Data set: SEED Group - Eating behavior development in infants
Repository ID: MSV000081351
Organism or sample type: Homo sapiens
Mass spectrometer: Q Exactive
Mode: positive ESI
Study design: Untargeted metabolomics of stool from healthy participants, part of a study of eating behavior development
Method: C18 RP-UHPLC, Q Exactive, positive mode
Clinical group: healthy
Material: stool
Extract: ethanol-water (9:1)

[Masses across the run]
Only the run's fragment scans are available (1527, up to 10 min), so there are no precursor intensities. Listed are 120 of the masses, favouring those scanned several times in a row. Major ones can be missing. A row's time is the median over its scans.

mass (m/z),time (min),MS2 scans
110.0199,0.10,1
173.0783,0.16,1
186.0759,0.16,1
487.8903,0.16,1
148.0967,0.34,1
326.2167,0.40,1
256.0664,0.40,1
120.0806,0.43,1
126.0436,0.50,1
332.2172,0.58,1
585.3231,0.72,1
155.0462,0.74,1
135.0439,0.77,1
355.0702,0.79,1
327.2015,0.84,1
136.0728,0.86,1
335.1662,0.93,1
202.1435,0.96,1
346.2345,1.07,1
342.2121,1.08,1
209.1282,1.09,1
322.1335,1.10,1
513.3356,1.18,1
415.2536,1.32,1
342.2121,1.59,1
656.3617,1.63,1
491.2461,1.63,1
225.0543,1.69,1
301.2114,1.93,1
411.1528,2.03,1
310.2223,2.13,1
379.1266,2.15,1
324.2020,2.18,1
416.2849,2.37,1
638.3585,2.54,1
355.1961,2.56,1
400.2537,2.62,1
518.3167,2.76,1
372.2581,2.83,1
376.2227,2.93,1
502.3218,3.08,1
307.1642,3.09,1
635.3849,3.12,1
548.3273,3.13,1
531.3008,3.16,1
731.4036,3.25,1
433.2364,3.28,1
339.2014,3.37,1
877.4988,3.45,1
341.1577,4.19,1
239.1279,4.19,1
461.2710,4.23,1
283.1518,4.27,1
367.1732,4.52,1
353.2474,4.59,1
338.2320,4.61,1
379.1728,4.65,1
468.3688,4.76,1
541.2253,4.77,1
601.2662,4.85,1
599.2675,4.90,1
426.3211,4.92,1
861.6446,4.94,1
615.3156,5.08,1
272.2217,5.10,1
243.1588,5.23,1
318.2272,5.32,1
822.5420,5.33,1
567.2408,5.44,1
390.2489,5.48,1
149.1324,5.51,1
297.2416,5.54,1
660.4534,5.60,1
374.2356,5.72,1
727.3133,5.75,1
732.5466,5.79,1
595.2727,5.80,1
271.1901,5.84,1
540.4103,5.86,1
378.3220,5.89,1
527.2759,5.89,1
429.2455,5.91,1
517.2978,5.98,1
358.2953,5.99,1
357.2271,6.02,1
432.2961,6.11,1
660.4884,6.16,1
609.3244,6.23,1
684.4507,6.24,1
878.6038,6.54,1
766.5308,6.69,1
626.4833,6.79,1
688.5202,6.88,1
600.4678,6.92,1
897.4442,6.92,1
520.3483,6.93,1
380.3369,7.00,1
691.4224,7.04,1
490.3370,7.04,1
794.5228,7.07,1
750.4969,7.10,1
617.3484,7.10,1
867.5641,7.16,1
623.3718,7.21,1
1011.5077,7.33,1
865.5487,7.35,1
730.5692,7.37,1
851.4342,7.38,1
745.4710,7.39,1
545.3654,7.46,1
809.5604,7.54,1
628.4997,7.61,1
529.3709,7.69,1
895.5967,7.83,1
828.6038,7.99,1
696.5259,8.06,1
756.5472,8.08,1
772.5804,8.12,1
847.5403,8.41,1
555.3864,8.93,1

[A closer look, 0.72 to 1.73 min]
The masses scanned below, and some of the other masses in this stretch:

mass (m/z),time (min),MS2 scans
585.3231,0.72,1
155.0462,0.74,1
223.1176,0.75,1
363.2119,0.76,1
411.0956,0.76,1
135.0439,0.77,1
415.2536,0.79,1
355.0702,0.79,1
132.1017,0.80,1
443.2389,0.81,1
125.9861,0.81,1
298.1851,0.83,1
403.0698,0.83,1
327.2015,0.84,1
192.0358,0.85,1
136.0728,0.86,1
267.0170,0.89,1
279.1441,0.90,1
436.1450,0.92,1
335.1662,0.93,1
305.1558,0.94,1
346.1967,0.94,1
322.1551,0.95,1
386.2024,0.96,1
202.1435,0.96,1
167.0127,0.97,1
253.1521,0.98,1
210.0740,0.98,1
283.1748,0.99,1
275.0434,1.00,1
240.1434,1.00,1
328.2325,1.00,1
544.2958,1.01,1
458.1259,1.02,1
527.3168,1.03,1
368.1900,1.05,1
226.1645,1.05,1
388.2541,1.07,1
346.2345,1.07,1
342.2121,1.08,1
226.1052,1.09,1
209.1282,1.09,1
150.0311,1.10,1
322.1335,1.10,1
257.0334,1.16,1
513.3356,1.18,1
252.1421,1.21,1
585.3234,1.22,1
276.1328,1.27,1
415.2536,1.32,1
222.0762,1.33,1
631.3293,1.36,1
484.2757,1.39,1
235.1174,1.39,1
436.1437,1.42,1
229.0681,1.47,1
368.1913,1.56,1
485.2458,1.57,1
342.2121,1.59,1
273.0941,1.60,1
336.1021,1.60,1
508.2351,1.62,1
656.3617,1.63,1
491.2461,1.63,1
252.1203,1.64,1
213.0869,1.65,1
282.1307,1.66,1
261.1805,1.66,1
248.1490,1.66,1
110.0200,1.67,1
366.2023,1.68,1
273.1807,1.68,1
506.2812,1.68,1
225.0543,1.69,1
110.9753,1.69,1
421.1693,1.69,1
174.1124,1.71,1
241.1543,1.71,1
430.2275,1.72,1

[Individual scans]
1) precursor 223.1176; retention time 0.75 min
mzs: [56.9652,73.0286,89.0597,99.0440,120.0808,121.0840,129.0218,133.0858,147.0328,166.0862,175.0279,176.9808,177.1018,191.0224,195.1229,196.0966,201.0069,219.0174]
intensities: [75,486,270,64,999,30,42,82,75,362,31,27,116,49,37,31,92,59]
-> Low-mass fragments fit 120.0808 C8H10N+, 89.0597 C4H9O2+, 73.0286 C3H5O2+. Formula: undetermined. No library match.

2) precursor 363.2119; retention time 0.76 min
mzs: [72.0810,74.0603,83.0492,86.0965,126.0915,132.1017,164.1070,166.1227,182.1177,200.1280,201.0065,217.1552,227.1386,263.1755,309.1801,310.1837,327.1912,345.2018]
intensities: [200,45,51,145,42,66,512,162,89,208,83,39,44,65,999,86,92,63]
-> Ion C16H31N2O7+, likely [M+H]+ of C16H30N2O7; structure open.
Annotated peaks: 72.0810 C4H10N+; 74.0603 C3H8NO+; 83.0492 C5H7O+; 86.0965 C5H12N+; 126.0915 C7H12NO+; 132.1017 C6H14NO2+; 164.1070 C10H14NO+; 166.1227 C10H16NO+ (C6H15NO6 lost); 182.1177 C10H16NO2+ (C6H15NO5 lost); 200.1280 C10H18NO3+ (C6H13NO4 lost); 227.1386 C11H19N2O3+ (C5H12O4 lost); 263.1755 C15H23N2O2+; 309.1801 C16H25N2O4+ (3 H2O lost); 327.1912 C16H27N2O5+ (2 H2O lost); 345.2018 C16H29N2O6+ (H2O lost)
Structure candidates for C16H30N2O7 [M+H]+, most likely first: 11% CC(C)C(NC(=O)C(NCC1(O)OCCC(O)C1O)C(C)C)C(=O)O (in silico); 3% CC(C)C(NC(=O)C(NCC(=O)C(O)C(O)C(C)O)C(C)C)C(=O)O (in silico); 86% other

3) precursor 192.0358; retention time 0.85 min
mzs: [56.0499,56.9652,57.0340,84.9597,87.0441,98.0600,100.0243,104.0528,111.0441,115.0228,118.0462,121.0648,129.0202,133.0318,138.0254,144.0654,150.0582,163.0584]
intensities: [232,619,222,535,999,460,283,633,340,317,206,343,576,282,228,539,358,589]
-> Formula: undetermined. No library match.

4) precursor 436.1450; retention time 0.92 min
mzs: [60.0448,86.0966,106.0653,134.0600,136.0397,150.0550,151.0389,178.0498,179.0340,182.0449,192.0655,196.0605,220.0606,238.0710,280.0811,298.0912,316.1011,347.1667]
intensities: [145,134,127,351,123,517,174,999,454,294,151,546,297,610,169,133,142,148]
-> Composition C17H26NO12+; not identified further.
Annotated peaks: 60.0448 C2H6NO+; 86.0966 C5H12N+; 106.0653 C7H8N+; 134.0600 C8H8NO+; 136.0397 C7H6NO2+; 150.0550 C8H8NO2+; 151.0389 C8H7O3+; 178.0498 C9H8NO3+; 179.0340 C9H7O4+; 182.0449 C8H8NO4+; 192.0655 C10H10NO3+; 196.0605 C9H10NO4+; 220.0606 C11H10NO4+; 238.0710 C11H12NO5+ (C6H14O7 lost); 298.0912 C13H16NO7+ (C4H10O5 lost); 316.1011 C13H18NO8+ (C4H8O4 lost)

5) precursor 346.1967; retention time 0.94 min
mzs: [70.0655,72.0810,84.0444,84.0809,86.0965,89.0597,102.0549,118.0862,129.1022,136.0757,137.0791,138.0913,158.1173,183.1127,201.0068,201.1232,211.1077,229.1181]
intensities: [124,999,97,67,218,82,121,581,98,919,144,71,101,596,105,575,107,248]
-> Ion C15H28N3O6+, likely [M+H]+ of C15H27N3O6; structure open. Class: Polypeptides.
Annotated peaks: 70.0655 C4H8N+; 72.0810 C4H10N+; 84.0444 C4H6NO+; 84.0809 C5H10N+; 86.0965 C5H12N+; 89.0597 C4H9O2+; 102.0549 C4H8NO2+; 118.0862 C5H12NO2+; 129.1022 C6H13N2O+; 136.0757 C8H10NO+; 138.0913 C8H12NO+; 158.1173 C8H16NO2+ (C7H12N2O4 lost); 183.1127 C9H15N2O2+ (C6H13NO4 lost); 201.1232 C9H17N2O3+ (C6H11NO3 lost); 211.1077 C10H15N2O3+ (C5H13NO3 lost); 229.1181 C10H17N2O4+ (C5H11NO2 lost)
Structure candidates for C15H27N3O6 [M+H]+, most likely first: 48% Glu-Val-Val, CC(C)C(NC(=O)C(NC(=O)C(N)CCC(=O)O)C(C)C)C(=O)O; 5% Leu-Asp-Val, CC(C)CC(N)C(=O)NC(CC(=O)O)C(=O)NC(C(=O)O)C(C)C; 5% Asp-Leu-Val, CC(C)CC(NC(=O)C(N)CC(=O)O)C(=O)NC(C(=O)O)C(C)C; 42% other

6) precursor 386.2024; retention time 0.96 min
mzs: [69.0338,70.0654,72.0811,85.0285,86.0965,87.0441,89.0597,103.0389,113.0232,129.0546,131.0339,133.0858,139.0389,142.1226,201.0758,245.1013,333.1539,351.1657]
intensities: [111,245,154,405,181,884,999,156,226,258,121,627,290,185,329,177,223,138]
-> Precursor loses H2O + NH3 to 351.1657. Formula candidates: C15H32NO10+ 0.81. If C15H32NO10+: fragments: 351.1657 C15H27O9+, 333.1539 C15H25O8+, 201.0758 C9H13O5+, 139.0389 C7H7O3+, 131.0339 C5H7O4+, 129.0546 C6H9O3+, 113.0232 C5H5O3+, 103.0389 C4H7O3+, 89.0597 C4H9O2+, 87.0441 C4H7O2+, 85.0285 C4H5O2+, 69.0338 C4H5O+. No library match.

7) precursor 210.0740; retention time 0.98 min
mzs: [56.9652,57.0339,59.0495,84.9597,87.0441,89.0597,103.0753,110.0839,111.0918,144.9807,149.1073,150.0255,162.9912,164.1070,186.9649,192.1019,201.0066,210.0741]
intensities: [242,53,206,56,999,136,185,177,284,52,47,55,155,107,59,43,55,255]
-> Best ion formula, uncertain: C8H13NNaO4+. Another ion of the same compound would help confirm this.
Annotated peaks: 57.0339 C3H5O+ (C5H8NNaO3 lost); 59.0495 C3H7O+ (C5H6NNaO3 lost); 87.0441 C4H7O2+ (C4H6NNaO2 lost); 89.0597 C4H9O2+ (C4H4NNaO2 lost); 103.0753 C5H11O2+ (C3H2NNaO2 lost); 210.0741 precursor

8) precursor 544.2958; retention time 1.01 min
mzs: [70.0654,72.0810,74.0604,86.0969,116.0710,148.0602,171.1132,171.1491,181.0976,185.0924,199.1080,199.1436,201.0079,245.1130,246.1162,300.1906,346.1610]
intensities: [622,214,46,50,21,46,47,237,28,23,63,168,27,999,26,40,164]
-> Ion C24H42N5O9+, likely [M+H]+ of C24H41N5O9; structure open. Class: Polypeptides.
Annotated peaks: 70.0654 C4H8N+; 72.0810 C4H10N+; 74.0604 C3H8NO+; 86.0969 C5H12N+; 148.0602 C5H10NO4+; 171.1132 C8H15N2O2+; 171.1491 C9H19N2O+; 199.1080 C9H15N2O3+; 199.1436 C10H19N2O2+; 245.1130 C10H17N2O5+; 300.1906 C14H26N3O4+; 346.1610 C14H24N3O7+ (C10H18N2O2 lost)
Structure candidates for C24H41N5O9 [M+H]+, most likely first: 16% CC(C)C(N)C(=O)NC(C(=O)NC(C(=O)N1CCCC1C(=O)NC(CCC(=O)O)C(=O)O)C(C)O)C(C)C (in silico); 84% other

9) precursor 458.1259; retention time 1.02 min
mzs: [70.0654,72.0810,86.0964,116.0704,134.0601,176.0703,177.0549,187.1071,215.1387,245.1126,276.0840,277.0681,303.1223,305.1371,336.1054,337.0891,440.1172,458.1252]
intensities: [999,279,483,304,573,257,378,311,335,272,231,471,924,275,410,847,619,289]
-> Ion C17H25NNaO12+, likely [M+Na]+ of C17H25NO12; structure open. Another ion of the same compound would help confirm this.
Annotated peaks: 70.0654 C4H8N+; 72.0810 C4H10N+; 86.0964 C5H12N+; 116.0704 C5H10NO2+; 134.0601 C8H8NO+; 176.0703 C10H10NO2+; 177.0549 C10H9O3+; 276.0840 C12H15NNaO5+ (C5H10O7 lost); 277.0681 C12H14NaO6+ (C5H11NO6 lost); 305.1371 C15H22NaO5+ (C2H3NO7 lost); 336.1054 C14H19NNaO7+ (C3H6O5 lost); 337.0891 C14H18NaO8+ (C3H7NO4 lost); 440.1172 C17H23NNaO11+ (H2O lost); 458.1252 precursor

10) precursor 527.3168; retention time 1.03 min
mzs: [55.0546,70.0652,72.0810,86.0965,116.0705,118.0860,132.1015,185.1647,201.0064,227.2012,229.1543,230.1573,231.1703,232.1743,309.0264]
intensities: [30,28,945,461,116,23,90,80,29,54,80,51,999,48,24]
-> Low-mass fragments fit 116.0705 C5H10NO2+, 86.0965 C5H12N+, 72.0810 C4H10N+. Formula candidates: C23H47N2O11+ 0.29. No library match.

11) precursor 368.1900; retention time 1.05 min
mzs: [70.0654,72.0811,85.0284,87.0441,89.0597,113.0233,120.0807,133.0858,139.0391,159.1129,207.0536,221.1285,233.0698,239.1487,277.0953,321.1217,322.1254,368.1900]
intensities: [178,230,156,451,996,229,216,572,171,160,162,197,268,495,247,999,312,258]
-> Precursor loses C5H7NO3 to 239.1487. Low-mass fragments fit 159.1129 C7H15N2O2+, 139.0391 C7H7O3+, 120.0807 C8H10N+, 113.0233 C5H5O3+, 89.0597 C4H9O2+, 87.0441 C4H7O2+, 85.0284 C4H5O2+, 72.0811 C4H10N+, 70.0654 C4H8N+. Formula: undetermined. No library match.

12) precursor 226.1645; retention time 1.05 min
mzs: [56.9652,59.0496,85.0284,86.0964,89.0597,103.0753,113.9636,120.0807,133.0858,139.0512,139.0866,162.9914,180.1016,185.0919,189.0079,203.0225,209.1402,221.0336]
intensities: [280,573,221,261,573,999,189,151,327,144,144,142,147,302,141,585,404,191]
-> Composition C9H24NO5+; not identified further. Class: Organooxygen compounds.
Annotated peaks: 59.0496 C3H7O+; 85.0284 C4H5O2+; 89.0597 C4H9O2+; 103.0753 C5H11O2+

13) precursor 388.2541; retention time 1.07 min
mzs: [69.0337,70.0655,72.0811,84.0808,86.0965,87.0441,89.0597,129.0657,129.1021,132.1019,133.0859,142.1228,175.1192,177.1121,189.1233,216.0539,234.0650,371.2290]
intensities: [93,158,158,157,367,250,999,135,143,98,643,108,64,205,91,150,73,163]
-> Composition C16H38NO9+; not identified further. Class: Organooxygen compounds.
Annotated peaks: 69.0337 C4H5O+; 87.0441 C4H7O2+; 89.0597 C4H9O2+; 177.1121 C8H17O4+; 371.2290 C16H35O9+ (NH3 lost)

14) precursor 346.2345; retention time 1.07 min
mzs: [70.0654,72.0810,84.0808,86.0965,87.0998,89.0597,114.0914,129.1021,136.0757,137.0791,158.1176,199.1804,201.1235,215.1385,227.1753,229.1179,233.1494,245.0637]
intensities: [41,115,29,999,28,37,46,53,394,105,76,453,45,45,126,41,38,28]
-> Ion C16H32N3O5+, likely [M+H]+ of C16H31N3O5; structure open. Class: Polypeptides.
Annotated peaks: 70.0654 C4H8N+; 72.0810 C4H10N+; 86.0965 C5H12N+; 114.0914 C6H12NO+; 129.1021 C6H13N2O+; 136.0757 C8H10NO+; 158.1176 C8H16NO2+ (C8H16N2O3 lost); 199.1804 C11H23N2O+ (C5H9NO4 lost); 201.1235 C9H17N2O3+ (C7H15NO2 lost); 215.1385 C10H19N2O3+ (C6H13NO2 lost); 227.1753 C12H23N2O2+ (C4H9NO3 lost); 229.1179 C10H17N2O4+ (C6H15NO lost)

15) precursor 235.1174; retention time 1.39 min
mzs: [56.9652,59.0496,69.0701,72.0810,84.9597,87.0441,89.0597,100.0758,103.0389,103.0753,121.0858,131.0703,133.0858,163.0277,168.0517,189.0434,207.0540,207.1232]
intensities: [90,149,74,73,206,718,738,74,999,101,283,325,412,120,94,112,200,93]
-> Composition C10H19O6+; not identified further.
Annotated peaks: 59.0496 C3H7O+ (C7H12O5 lost); 69.0701 C5H9+ (C5H10O6 lost); 87.0441 C4H7O2+ (C6H12O4 lost); 89.0597 C4H9O2+ (C6H10O4 lost); 103.0389 C4H7O3+ (C6H12O3 lost); 103.0753 C5H11O2+ (C5H8O4 lost); 121.0858 C5H13O3+ (C5H6O3 lost); 131.0703 C6H11O3+ (C4H8O3 lost); 207.1232 C9H19O5+ (CO lost)
Structure candidates, most likely first: 12% O=C1COCCOCCOCCOCCO1 as [M+H]+ (in silico); 5% O=C(CO)OCCOCCOCCOCCO as [M+H-H2O]+; 83% other

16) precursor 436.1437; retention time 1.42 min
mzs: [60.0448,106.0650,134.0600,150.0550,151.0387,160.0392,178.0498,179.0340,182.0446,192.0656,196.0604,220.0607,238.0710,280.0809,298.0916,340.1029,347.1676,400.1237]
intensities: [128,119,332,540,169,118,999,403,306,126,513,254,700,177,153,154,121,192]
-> Composition C17H26NO12+; not identified further.
Annotated peaks: 60.0448 C2H6NO+; 106.0650 C7H8N+; 134.0600 C8H8NO+; 150.0550 C8H8NO2+; 151.0387 C8H7O3+; 160.0392 C9H6NO2+; 178.0498 C9H8NO3+; 179.0340 C9H7O4+; 182.0446 C8H8NO4+; 192.0656 C10H10NO3+; 196.0604 C9H10NO4+; 220.0607 C11H10NO4+; 238.0710 C11H12NO5+ (C6H14O7 lost); 298.0916 C13H16NO7+ (C4H10O5 lost); 340.1029 C15H18NO8+; 400.1237 C17H22NO10+ (2 H2O lost)

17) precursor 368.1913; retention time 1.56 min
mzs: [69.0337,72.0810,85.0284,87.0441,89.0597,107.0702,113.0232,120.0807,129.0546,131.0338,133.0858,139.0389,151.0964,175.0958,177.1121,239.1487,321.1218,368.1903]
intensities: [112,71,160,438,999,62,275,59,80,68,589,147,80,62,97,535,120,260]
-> Level 4: C15H30NO9+.
Annotated peaks: 69.0337 C4H5O+; 85.0284 C4H5O2+; 87.0441 C4H7O2+; 89.0597 C4H9O2+; 107.0702 C4H11O3+; 113.0232 C5H5O3+; 129.0546 C6H9O3+; 131.0338 C5H7O4+; 139.0389 C7H7O3+; 151.0964 C6H15O4+; 175.0958 C8H15O4+ (C7H15NO5 lost); 177.1121 C8H17O4+ (C7H13NO5 lost); 239.1487 C10H23O6+ (C5H7NO3 lost); 368.1903 precursor

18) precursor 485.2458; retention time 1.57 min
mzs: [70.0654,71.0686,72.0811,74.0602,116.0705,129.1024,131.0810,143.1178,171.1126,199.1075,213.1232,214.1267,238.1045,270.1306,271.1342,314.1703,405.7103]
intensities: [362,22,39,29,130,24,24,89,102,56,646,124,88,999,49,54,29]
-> Low-mass fragments fit 143.1178 C7H15N2O+, 116.0705 C5H10NO2+, 70.0654 C4H8N+. Formula: undetermined. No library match.

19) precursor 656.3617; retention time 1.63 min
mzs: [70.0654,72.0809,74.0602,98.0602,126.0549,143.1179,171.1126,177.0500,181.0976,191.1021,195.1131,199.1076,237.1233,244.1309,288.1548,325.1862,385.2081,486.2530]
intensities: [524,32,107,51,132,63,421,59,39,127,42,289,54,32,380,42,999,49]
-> Ion C29H50N7O10+, likely [M+H]+ of C29H49N7O10; structure open. Class: Polypeptides.
Annotated peaks: 70.0654 C4H8N+; 74.0602 C3H8NO+; 98.0602 C5H8NO+; 126.0549 C6H8NO2+; 143.1179 C7H15N2O+; 171.1126 C8H15N2O2+; 177.0500 C5H9N2O5+; 191.1021 C7H15N2O4+; 195.1131 C10H15N2O2+; 199.1076 C9H15N2O3+; 237.1233 C12H17N2O3+; 288.1548 C12H22N3O5+; 486.2530 C16H36N7O10+ (C13H14 lost)
Structure candidates for C29H49N7O10 [M+H]+, most likely first: 15% CC(N)C(=O)NC(C(=O)NC(C(=O)N1CCCC1C(=O)N1CCCC1C(=O)NC(C(=O)NC(C)C(=O)O)C(C)O)C(C)O)C(C)C (in silico); 85% other

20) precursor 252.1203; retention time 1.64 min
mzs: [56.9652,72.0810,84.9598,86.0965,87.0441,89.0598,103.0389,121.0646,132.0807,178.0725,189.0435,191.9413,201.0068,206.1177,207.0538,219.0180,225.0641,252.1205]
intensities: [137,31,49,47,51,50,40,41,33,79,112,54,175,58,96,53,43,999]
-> Composition C11H19NNaO4+; not identified further. Another ion of the same compound would help confirm this.

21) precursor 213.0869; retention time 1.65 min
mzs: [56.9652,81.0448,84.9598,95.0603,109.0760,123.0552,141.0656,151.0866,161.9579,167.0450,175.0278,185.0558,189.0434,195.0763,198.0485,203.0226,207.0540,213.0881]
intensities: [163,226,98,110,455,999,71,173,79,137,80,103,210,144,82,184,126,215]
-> Ion C9H13N2O4+, likely [M+H]+ of C9H12N2O4; structure open.
Annotated peaks: 81.0448 C4H5N2+ (C5H8O4 lost); 95.0603 C5H7N2+ (C4H6O4 lost); 109.0760 C6H9N2+ (C3H4O4 lost); 123.0552 C6H7N2O+ (C3H6O3 lost); 141.0656 C6H9N2O2+ (C3H4O2 lost); 151.0866 C8H11N2O+ (CH2O3 lost); 167.0450 C7H7N2O3+ (C2H6O lost); 185.0558 C7H9N2O4+ (C2H4 lost); 195.0763 C9H11N2O3+ (H2O lost); 213.0881 precursor

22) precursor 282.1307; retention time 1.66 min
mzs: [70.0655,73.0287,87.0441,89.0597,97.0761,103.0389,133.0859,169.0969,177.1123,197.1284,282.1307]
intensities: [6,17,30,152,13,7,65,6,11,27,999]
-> Ion C12H21NNaO5+, likely [M+Na]+ of C12H21NO5; structure open. Another ion of the same compound would help confirm this.
Annotated peaks: 73.0287 C3H5O2+; 87.0441 C4H7O2+ (C8H14NNaO3 lost); 89.0597 C4H9O2+ (C8H12NNaO3 lost); 103.0389 C4H7O3+ (C8H14NNaO2 lost); 177.1123 C8H17O4+ (C4H4NNaO lost); 282.1307 precursor

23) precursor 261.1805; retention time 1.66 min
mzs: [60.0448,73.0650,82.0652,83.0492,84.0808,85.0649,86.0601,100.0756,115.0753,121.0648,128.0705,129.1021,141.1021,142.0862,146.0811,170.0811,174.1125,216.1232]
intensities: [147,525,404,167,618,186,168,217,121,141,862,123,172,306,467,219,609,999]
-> Best ion formula, uncertain: C12H25N2O4+.
Annotated peaks: 60.0448 C2H6NO+; 73.0650 C4H9O+ (C8H16N2O3 lost); 82.0652 C5H8N+ (C7H17NO4 lost); 83.0492 C5H7O+ (C7H18N2O3 lost); 84.0808 C5H10N+ (C7H15NO4 lost); 85.0649 C5H9O+ (C7H16N2O3 lost); 86.0601 C4H8NO+ (C8H17NO3 lost); 100.0756 C5H10NO+ (C7H15NO3 lost); 115.0753 C6H11O2+ (C6H14N2O2 lost); 121.0648 C8H9O+; 128.0705 C6H10NO2+ (C6H15NO2 lost); 129.1021 C6H13N2O+ (C6H12O3 lost); 141.1021 C7H13N2O+ (C5H12O3 lost); 142.0862 C7H12NO2+ (C5H13NO2 lost); 146.0811 C6H12NO3+ (C6H13NO lost); 174.1125 C8H16NO3+ (C4H9NO lost); 216.1232 C10H18NO4+ (C2H7N lost)

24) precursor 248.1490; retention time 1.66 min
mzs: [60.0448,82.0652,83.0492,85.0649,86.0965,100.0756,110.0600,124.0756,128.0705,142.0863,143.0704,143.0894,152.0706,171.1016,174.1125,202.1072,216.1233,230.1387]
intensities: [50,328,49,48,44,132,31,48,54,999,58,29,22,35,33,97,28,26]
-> Ion C11H22NO5+, likely [M+H]+ of C11H21NO5; structure open. Class: Carboxylic acids and derivatives.
Annotated peaks: 60.0448 C2H6NO+ (C9H16O4 lost); 82.0652 C5H8N+ (C6H14O5 lost); 83.0492 C5H7O+ (C6H15NO4 lost); 85.0649 C5H9O+ (C6H13NO4 lost); 86.0965 C5H12N+ (C6H10O5 lost); 100.0756 C5H10NO+ (C6H12O4 lost); 124.0756 C7H10NO+; 128.0705 C6H10NO2+ (C5H12O3 lost); 142.0863 C7H12NO2+ (C4H10O3 lost); 143.0704 C7H11O3+ (C4H11NO2 lost); 202.1072 C9H16NO4+ (C2H6O lost)

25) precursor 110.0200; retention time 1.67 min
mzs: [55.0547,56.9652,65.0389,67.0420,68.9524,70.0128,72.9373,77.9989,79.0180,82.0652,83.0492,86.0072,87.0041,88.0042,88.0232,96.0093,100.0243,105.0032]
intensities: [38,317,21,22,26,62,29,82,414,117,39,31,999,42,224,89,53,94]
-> Reads as inorganic or metal-containing ion. This scan alone may not settle the call.

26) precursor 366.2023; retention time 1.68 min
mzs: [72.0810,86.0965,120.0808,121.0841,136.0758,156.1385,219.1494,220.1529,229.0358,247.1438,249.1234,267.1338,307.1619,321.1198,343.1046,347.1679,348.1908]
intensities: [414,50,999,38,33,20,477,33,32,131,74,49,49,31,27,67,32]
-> Ion C18H28N3O5+, likely [M+H]+ of C18H27N3O5; structure open. Class: Polypeptides.
Annotated peaks: 72.0810 C4H10N+; 86.0965 C5H12N+; 120.0808 C8H10N+; 219.1494 C13H19N2O+ (C5H9NO4 lost); 247.1438 C14H19N2O2+ (C4H9NO3 lost); 249.1234 C13H17N2O3+ (C5H11NO2 lost); 267.1338 C13H19N2O4+ (C5H9NO lost)

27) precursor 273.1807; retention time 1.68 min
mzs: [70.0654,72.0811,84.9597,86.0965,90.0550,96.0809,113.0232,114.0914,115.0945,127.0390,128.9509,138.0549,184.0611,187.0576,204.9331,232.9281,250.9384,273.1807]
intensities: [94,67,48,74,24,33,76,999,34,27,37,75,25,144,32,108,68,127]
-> Ion C13H25N2O4+, likely [M+H]+ of C13H24N2O4; structure open.
Annotated peaks: 70.0654 C4H8N+; 72.0811 C4H10N+; 86.0965 C5H12N+ (C8H13NO4 lost); 113.0232 C5H5O3+ (C8H20N2O lost); 114.0914 C6H12NO+ (C7H13NO3 lost); 138.0549 C7H8NO2+; 273.1807 precursor

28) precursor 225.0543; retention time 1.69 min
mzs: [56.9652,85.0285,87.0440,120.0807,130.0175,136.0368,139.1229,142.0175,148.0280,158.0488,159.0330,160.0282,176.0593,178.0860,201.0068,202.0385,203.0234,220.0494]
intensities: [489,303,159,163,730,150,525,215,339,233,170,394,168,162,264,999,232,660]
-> Reads as calcium adduct ion (CaC8H13N2O3+).

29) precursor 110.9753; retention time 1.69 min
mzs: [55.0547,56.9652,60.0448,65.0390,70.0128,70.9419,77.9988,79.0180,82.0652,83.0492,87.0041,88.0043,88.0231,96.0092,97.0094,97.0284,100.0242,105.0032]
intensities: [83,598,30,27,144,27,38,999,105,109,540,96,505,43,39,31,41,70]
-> Formula: undetermined. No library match.

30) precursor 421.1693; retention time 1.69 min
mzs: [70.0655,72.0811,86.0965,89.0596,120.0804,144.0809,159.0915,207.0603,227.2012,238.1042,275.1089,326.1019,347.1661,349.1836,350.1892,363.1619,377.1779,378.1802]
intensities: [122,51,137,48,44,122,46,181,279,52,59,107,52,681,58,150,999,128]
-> Low-mass fragments fit 144.0809 C10H10N+, 86.0965 C5H12N+, 72.0811 C4H10N+, 70.0655 C4H8N+. Formula: undetermined. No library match.

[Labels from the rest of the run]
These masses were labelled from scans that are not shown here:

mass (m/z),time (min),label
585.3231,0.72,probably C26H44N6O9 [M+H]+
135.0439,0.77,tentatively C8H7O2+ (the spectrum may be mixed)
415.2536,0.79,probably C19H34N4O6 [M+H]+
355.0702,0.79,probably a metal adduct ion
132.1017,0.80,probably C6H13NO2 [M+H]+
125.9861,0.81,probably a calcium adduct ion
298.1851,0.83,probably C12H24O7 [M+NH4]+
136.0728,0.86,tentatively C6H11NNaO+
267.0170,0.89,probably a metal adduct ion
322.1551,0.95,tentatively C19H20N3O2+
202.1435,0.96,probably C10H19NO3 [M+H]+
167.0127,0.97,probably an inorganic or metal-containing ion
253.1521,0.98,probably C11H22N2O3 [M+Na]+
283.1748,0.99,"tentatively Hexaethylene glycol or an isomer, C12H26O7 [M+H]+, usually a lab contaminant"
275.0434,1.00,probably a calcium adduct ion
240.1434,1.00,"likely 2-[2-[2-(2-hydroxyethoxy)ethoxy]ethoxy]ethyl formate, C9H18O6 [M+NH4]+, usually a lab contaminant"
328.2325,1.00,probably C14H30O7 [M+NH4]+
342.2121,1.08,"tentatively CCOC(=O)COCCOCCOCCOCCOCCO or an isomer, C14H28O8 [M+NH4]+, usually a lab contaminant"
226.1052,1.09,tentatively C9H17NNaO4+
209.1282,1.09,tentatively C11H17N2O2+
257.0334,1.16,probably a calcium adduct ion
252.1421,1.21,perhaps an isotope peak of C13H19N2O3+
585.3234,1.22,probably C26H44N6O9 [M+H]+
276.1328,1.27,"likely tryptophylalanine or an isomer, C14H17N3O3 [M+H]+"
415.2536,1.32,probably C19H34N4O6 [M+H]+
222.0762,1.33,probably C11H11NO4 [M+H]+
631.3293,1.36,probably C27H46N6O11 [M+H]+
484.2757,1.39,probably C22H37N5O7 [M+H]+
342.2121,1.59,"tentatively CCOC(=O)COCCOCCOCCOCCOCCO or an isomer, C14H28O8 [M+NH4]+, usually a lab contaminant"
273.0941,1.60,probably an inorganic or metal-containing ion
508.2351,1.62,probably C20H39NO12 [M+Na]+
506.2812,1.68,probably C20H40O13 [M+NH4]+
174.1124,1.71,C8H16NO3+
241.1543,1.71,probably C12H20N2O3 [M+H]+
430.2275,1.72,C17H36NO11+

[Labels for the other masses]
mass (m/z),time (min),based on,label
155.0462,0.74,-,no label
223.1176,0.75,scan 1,no label
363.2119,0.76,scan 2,probably C16H30N2O7 [M+H]+
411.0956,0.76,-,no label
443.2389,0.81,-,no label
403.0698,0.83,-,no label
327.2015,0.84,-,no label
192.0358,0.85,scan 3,no label
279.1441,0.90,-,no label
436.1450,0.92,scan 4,C17H26NO12+
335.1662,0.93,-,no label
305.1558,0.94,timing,"probably [M+Na]+ of the molecule that gives 283.1748 (tentatively Hexaethylene glycol or an isomer), usually a lab contaminant"
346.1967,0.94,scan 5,probably C15H27N3O6 [M+H]+
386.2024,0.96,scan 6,no label
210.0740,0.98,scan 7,tentatively C8H13NNaO4+
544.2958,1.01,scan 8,probably C24H41N5O9 [M+H]+
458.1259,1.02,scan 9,probably C17H25NO12 [M+Na]+
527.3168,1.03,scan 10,no label
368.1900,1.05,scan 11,no label
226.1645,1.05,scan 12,C9H24NO5+
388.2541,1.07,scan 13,C16H38NO9+
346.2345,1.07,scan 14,probably C16H31N3O5 [M+H]+
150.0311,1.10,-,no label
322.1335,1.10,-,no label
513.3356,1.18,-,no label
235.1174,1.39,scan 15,C10H19O6+
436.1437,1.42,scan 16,C17H26NO12+
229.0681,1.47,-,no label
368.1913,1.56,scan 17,C15H30NO9+
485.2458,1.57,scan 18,no label
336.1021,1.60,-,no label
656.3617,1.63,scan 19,probably C29H49N7O10 [M+H]+
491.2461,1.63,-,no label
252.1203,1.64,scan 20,probably C11H19NNaO4+
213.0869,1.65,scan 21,probably C9H12N2O4 [M+H]+
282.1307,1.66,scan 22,probably C12H21NO5 [M+Na]+
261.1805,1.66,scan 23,tentatively C12H25N2O4+
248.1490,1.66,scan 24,probably C11H21NO5 [M+H]+
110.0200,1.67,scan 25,probably an inorganic or metal-containing ion
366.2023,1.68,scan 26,probably C18H27N3O5 [M+H]+
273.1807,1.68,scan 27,probably C13H24N2O4 [M+H]+
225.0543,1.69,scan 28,probably a calcium adduct ion
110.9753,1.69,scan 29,no label
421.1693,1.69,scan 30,no label

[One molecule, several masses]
- At 0.99 min, 2 masses probably come from one molecule, tentatively Hexaethylene glycol or an isomer (C12H26O7), usually a lab contaminant: 283.1748 [M+H]+ and 305.1558 [M+Na]+.